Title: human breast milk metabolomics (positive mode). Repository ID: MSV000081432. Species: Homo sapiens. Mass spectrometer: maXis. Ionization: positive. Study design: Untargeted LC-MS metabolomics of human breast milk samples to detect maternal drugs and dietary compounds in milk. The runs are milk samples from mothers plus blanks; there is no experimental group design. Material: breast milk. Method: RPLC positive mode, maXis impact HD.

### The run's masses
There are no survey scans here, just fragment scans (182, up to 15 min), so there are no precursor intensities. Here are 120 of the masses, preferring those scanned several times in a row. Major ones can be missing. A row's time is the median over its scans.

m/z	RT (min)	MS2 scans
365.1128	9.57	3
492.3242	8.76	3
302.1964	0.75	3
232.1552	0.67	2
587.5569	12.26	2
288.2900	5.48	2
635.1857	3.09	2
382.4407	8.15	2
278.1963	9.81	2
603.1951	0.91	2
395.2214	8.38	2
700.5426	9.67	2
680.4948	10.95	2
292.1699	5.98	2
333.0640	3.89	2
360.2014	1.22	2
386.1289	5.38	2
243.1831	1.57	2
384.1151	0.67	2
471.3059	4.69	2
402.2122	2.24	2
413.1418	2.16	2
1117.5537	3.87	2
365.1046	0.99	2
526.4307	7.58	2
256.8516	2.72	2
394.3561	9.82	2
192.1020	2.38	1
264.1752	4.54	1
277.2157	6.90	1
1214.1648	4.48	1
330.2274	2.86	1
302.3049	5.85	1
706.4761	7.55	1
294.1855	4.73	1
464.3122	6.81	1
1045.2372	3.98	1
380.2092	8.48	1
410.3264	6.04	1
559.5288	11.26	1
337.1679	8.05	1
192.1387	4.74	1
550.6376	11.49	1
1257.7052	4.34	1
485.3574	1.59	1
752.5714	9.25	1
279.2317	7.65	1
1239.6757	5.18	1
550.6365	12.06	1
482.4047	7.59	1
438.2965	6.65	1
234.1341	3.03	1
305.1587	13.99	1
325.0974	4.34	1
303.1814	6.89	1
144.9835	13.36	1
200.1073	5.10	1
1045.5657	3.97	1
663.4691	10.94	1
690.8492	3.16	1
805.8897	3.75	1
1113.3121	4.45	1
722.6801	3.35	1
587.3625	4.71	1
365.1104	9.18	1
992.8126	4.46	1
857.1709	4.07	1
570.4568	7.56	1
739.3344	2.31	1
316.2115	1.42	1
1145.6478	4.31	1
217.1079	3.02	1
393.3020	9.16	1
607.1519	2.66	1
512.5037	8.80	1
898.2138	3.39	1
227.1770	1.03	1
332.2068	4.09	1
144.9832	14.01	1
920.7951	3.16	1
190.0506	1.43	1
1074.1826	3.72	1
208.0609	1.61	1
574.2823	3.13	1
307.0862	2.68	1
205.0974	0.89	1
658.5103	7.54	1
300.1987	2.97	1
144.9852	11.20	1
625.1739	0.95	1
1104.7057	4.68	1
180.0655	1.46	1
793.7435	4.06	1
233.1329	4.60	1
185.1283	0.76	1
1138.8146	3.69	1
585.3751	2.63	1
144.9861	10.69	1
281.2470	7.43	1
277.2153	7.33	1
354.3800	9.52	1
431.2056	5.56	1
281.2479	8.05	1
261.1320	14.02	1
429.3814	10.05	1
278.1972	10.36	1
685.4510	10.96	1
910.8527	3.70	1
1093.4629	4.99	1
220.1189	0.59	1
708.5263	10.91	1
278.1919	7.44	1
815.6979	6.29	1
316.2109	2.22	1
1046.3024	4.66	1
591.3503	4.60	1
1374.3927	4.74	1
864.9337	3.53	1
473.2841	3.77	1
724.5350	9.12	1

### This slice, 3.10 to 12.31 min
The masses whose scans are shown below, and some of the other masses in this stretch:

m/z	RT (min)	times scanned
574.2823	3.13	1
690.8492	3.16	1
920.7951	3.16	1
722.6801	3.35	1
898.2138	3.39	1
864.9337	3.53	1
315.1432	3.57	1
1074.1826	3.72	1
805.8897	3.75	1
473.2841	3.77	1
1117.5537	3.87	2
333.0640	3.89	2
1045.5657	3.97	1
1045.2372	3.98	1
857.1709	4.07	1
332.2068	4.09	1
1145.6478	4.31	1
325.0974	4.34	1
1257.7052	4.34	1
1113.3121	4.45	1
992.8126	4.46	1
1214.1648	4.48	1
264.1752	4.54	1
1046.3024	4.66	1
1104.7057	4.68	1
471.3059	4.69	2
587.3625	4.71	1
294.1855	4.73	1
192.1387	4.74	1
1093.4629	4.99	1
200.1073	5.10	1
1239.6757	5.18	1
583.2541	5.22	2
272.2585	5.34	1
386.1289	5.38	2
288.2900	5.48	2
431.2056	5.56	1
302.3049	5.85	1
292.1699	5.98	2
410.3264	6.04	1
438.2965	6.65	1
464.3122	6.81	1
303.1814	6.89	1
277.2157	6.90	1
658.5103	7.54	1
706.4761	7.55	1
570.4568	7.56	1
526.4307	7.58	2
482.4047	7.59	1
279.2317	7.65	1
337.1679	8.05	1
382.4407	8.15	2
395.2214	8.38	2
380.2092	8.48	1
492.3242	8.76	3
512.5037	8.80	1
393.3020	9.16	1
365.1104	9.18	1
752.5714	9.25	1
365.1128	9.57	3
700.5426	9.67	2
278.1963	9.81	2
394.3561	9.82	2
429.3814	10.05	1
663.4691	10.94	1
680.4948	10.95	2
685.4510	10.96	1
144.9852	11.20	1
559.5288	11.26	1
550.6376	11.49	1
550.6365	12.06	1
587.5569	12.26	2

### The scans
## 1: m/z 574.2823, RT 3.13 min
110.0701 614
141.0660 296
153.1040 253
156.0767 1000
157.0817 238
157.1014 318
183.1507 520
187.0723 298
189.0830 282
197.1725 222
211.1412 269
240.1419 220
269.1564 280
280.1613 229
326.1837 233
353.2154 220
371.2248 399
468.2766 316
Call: Best ion formula, uncertain: C23H40N7O10+. This spectrum alone may not be enough to confirm it.
Peak assignments: 110.0701 C5H8N3+; 141.0660 C6H9N2O2+; 153.1040 C8H13N2O+; 156.0767 C6H10N3O2+; 157.1014 C12H13+; 183.1507 C10H19N2O+; 211.1412 C6H19N4O4+; 280.1613 C9H22N5O5+

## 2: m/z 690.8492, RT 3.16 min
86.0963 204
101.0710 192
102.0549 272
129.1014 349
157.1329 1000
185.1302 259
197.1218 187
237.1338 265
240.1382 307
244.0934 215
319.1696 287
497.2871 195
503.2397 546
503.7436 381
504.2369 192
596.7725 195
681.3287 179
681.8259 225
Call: Fragments with one fitting formula: 102.0549 C4H8NO2+, 101.0710 C4H9N2O+, 86.0963 C5H12N+. No confident formula. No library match.

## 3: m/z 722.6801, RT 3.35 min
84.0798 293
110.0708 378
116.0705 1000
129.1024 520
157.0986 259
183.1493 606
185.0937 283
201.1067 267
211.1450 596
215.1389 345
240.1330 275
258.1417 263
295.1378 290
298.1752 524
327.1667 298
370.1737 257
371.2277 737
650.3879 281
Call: Fragments with one fitting formula: 116.0705 C5H10NO2+, 84.0798 C5H10N+. No confident formula. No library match.

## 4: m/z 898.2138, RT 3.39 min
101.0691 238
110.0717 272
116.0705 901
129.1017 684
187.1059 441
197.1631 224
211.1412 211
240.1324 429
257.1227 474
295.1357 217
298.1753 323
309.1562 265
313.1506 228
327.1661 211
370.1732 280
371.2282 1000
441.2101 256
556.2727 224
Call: Fragments with one fitting formula: 116.0705 C5H10NO2+. No confident formula. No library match.

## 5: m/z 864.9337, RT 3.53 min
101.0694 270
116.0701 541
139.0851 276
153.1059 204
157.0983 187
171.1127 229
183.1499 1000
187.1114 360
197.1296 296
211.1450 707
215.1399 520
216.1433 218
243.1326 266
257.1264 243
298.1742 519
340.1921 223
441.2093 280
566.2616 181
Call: Fragments with one fitting formula: 116.0701 C5H10NO2+. No confident formula. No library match.

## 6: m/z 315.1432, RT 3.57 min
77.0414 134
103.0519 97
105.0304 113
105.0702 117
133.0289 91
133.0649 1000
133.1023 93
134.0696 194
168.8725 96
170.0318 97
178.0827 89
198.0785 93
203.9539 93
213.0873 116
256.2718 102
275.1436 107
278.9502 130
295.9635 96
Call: Fragments with one fitting formula: 133.1023 C10H13+, 105.0702 C8H9+. No confident formula. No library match.

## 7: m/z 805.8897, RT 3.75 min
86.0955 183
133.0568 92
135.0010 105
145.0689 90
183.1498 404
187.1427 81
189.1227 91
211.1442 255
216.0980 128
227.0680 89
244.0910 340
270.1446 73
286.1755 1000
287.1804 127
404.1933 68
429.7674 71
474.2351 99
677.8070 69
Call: Fragments with one fitting formula: 86.0955 C5H12N+. No confident formula. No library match.

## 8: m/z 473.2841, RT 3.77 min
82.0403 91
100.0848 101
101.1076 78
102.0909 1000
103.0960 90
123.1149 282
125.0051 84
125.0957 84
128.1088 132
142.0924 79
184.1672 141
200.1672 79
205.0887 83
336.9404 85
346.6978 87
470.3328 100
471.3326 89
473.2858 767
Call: Fragments with one fitting formula: 128.1088 C7H14NO+, 101.1076 C5H13N2+. No confident formula. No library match.

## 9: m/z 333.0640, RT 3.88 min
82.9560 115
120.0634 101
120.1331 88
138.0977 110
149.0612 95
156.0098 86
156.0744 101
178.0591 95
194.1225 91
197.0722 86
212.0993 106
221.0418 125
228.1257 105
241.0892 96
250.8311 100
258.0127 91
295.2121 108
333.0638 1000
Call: Composition C12H14N4NaO4S+; not identified further. Another ion of the same compound would help confirm this.

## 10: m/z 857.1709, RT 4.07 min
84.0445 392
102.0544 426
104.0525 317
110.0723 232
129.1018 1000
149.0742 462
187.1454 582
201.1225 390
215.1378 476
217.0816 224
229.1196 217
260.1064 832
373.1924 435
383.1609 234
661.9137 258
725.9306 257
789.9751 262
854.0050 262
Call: Fragments with one fitting formula: 102.0544 C4H8NO2+. No confident formula. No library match.

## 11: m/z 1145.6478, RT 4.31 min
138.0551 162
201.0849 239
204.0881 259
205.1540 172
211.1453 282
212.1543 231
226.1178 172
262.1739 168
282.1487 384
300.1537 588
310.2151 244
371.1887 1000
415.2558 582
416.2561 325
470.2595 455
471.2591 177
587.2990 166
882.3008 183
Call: No confident formula. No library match.

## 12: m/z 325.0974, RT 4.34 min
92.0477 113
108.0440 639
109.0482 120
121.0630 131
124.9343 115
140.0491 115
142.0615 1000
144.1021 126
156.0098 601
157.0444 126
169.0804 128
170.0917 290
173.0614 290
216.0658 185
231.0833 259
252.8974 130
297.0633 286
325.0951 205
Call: Best ion formula, uncertain: C13H17N4O4S+.
Peak assignments: 108.0440 C6H6NO+; 142.0615 C5H8N3O2+; 144.1021 C7H14NO2+; 157.0444 C6H9N2OS+; 169.0804 C8H13N2S+; 170.0917 C7H12N3O2+; 173.0614 C11H9O2+; 216.0658 C12H10NO3+; 297.0633 C11H13N4O4S+ (loss of C2H4); 325.0951 C13H17N4O4S+ precursor
Ranked candidates for C13H16N4O4S [M+H]+: CCOc1ncnc(NS(=O)(=O)c2ccc(N)cc2)c1OC, p=14%; other, p=86%

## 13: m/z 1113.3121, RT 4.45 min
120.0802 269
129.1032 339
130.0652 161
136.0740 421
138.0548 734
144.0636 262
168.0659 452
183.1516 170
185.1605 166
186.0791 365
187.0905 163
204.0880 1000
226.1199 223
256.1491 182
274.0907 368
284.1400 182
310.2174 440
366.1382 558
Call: No confident formula. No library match.

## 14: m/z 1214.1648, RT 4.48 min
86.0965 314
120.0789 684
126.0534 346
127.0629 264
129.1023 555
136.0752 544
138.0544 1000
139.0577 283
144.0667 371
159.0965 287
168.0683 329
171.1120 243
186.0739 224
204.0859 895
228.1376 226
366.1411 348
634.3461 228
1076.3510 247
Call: Fragments with one fitting formula: 86.0965 C5H12N+. No confident formula. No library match.

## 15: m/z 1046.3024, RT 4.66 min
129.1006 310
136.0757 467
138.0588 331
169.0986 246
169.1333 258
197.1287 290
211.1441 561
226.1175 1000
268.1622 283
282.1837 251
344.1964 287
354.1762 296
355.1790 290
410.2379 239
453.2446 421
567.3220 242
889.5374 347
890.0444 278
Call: No confident formula. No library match.

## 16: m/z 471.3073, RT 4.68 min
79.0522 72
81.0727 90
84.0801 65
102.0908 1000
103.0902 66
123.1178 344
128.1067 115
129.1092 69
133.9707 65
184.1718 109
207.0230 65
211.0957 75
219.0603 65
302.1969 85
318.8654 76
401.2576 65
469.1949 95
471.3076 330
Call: Likely formula C24H42N2O7 ([M+H]+, ion C24H43N2O7+). This scan alone may not settle the call.
Peak assignments: 84.0801 C5H10N+; 102.0908 C5H12NO+; 123.1178 C9H15+; 128.1067 C7H14NO+; 133.9707 C2NO6+; 184.1718 C11H22NO+; 211.0957 C11H15O4+; 219.0603 C7H11N2O6+; 302.1969 C15H28NO5+; 471.3076 C24H43N2O7+ precursor

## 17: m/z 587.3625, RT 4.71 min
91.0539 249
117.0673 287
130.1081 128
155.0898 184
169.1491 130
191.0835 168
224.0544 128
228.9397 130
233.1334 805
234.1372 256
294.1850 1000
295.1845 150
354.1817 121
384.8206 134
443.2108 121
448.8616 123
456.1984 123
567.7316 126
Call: Likely Amitriptylinoxide, C[N+](C)([O-])CCC=C1c2ccccc2CCc2ccccc21 (C20H23NO, [2M+H]+). Class: Dibenzocycloheptenes. Another ion of the same compound would help confirm this.
Peak assignments: 91.0539 C7H7+ benzyl/tropylium; 117.0673 C4H9N2O2+; 191.0835 C10H11N2O2+; 233.1334 C18H17+ from *CCC=C1c2ccccc2CCc2ccccc21; 294.1850 C20H24NO+; 443.2108 C31H27N2O+

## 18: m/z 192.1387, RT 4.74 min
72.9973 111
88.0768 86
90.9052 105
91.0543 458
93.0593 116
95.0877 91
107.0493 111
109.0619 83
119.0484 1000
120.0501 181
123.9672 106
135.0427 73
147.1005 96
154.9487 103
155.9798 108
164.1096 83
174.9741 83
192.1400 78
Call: Composition C12H18NO+; not identified further. Class: Benzene and substituted derivatives. This scan alone may not settle the call.
Peak assignments: 88.0768 C4H10NO+; 91.0543 C7H7+; 107.0493 C7H7O+ (loss of C5H11N); 119.0484 C8H7O+ (loss of C4H11N); 192.1400 C12H18NO+ precursor

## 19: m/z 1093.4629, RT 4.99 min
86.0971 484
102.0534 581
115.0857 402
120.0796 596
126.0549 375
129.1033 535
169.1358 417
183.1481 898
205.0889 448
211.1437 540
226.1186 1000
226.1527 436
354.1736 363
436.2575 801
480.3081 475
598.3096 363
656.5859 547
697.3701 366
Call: Fragments with one fitting formula: 115.0857 C5H11N2O+, 86.0971 C5H12N+. No confident formula. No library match.

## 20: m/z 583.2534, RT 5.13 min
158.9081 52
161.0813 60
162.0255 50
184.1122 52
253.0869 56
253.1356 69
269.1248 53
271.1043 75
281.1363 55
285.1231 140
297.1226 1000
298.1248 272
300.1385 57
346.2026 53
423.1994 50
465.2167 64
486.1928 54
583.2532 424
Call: Best ion formula, uncertain: C33H35N4O6+.
Peak assignments: 184.1122 C13H14N+; 253.0869 C16H13O3+; 253.1356 C16H17N2O+; 269.1248 C11H17N4O4+; 271.1043 C10H15N4O5+; 281.1363 C15H21O5+; 285.1231 C16H17N2O3+; 300.1385 C21H18NO+; 346.2026 C20H28NO4+; 486.1928 C29H28NO6+ (loss of C4H7N3); 583.2532 C33H35N4O6+ precursor

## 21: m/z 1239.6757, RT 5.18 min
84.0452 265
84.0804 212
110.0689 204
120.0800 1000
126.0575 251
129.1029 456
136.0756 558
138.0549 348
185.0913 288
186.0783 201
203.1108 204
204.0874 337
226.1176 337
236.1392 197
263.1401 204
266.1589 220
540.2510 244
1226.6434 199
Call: Fragments with one fitting formula: 84.0804 C5H10N+, 84.0452 C4H6NO+. No confident formula. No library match.

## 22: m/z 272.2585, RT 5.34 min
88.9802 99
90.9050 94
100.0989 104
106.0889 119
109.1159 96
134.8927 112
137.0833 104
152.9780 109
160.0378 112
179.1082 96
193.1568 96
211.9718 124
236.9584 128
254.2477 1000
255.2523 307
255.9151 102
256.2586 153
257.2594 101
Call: Composition C16H34NO2+; not identified further. Much of the strong signal is not assigned to this ion.

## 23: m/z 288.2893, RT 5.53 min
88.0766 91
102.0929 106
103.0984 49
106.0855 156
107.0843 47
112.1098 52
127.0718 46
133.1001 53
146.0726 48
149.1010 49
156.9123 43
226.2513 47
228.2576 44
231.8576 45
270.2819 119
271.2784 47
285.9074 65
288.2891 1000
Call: Best ion formula, uncertain: C17H38NO2+.

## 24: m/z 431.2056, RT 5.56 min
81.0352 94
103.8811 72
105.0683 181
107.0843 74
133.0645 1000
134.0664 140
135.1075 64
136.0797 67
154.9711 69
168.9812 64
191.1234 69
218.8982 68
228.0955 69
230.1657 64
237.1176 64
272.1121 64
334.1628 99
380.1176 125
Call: Best ion formula, uncertain: C24H31O7+. This scan alone may not settle the call.
Peak assignments: 81.0352 C5H5O+; 107.0843 C8H11+; 133.0645 C9H9O+

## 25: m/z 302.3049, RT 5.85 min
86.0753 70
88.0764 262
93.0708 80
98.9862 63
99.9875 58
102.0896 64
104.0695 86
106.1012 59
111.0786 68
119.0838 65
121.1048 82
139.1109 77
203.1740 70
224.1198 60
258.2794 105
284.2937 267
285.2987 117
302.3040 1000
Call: Best ion formula, uncertain: C18H40NO2+.

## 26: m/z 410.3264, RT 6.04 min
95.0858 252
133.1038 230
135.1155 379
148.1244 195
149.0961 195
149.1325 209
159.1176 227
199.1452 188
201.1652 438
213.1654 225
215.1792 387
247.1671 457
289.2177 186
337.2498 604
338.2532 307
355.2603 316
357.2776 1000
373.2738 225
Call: Best ion formula, uncertain: C24H44NO4+. Much of the strong signal is not assigned to this ion.

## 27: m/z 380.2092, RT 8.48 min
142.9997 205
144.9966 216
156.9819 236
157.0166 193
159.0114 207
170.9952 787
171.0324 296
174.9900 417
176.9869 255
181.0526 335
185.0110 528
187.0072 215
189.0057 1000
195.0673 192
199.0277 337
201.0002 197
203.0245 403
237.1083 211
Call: Reads as metal adduct ion.

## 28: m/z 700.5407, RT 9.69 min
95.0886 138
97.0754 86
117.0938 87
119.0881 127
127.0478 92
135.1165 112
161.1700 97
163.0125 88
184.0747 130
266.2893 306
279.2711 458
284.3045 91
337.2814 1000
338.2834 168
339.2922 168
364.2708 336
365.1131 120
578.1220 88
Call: No confident formula. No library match.

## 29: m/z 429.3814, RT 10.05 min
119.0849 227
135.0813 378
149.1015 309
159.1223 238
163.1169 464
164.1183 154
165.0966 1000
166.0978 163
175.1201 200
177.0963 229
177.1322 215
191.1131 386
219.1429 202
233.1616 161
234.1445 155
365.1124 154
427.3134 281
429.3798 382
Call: No confident formula. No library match.

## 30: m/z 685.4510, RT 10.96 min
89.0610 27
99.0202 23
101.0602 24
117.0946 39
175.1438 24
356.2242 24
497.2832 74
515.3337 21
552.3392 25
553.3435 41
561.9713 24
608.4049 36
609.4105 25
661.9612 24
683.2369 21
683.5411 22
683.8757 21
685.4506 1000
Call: Fragments with one fitting formula: 89.0610 C4H9O2+. No confident formula. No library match.

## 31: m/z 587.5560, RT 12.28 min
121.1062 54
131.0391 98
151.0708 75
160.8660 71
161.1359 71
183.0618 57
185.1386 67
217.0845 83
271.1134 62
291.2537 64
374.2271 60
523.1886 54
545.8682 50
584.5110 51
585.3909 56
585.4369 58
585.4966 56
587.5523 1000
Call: Composition C36H72N2NaO2+; not identified further. Another ion of the same compound would help confirm this.

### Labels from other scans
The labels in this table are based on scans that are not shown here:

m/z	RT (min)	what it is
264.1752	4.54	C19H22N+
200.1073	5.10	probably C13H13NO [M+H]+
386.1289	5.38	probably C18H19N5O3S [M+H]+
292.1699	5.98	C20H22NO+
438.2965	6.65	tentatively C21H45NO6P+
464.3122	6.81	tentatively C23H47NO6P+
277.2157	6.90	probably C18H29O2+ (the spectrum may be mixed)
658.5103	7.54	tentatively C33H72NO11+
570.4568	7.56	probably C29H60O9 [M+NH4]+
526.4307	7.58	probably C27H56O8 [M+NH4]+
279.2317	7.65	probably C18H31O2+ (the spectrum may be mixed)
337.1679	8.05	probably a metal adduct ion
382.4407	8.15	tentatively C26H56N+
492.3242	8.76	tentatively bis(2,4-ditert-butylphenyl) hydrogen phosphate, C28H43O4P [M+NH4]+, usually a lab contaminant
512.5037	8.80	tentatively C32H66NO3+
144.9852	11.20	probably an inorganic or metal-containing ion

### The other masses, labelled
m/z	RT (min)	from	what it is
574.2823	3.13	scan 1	tentatively C23H40N7O10+
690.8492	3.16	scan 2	not assigned
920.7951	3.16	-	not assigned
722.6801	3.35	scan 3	not assigned
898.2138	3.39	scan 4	not assigned
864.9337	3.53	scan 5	not assigned
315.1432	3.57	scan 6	not assigned
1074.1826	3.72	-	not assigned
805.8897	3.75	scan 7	not assigned
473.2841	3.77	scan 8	not assigned
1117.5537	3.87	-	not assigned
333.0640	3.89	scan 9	probably C12H14N4NaO4S+
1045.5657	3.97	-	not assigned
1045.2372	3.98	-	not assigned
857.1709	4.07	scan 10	not assigned
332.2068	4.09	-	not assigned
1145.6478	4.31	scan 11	not assigned
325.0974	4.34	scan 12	tentatively C13H17N4O4S+
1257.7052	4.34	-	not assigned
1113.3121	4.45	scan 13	not assigned
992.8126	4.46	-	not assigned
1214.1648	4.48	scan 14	not assigned
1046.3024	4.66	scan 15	not assigned
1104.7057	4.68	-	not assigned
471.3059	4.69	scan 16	probably C24H42N2O7 [M+H]+
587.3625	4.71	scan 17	likely Amitriptylinoxide, C20H23NO [2M+H]+
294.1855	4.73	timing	probably [M+H]+ of the molecule that gives 587.3625 (likely Amitriptylinoxide)
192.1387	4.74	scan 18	probably C12H18NO+
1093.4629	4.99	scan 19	not assigned
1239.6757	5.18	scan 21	not assigned
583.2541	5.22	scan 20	tentatively C33H35N4O6+
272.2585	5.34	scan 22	probably C16H34NO2+ (the spectrum may be mixed)
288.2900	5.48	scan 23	tentatively C17H38NO2+
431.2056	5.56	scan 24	tentatively C24H31O7+
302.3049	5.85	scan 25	tentatively C18H40NO2+
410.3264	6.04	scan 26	tentatively C24H44NO4+ (the spectrum may be mixed)
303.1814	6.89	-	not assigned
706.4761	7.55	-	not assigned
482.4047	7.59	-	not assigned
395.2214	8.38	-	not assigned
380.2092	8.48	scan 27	probably a metal adduct ion
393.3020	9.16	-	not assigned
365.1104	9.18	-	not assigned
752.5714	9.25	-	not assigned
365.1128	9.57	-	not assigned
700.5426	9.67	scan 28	not assigned
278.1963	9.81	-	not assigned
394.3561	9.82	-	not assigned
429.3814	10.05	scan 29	not assigned
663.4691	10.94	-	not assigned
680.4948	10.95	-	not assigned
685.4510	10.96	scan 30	not assigned
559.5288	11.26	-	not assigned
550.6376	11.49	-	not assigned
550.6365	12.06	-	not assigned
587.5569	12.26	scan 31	probably C36H72N2NaO2+

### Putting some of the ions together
- At 4.71 min, 2 masses probably come from one molecule, likely Amitriptylinoxide (C20H23NO): 587.3625 [2M+H]+ and 294.1855 [M+H]+.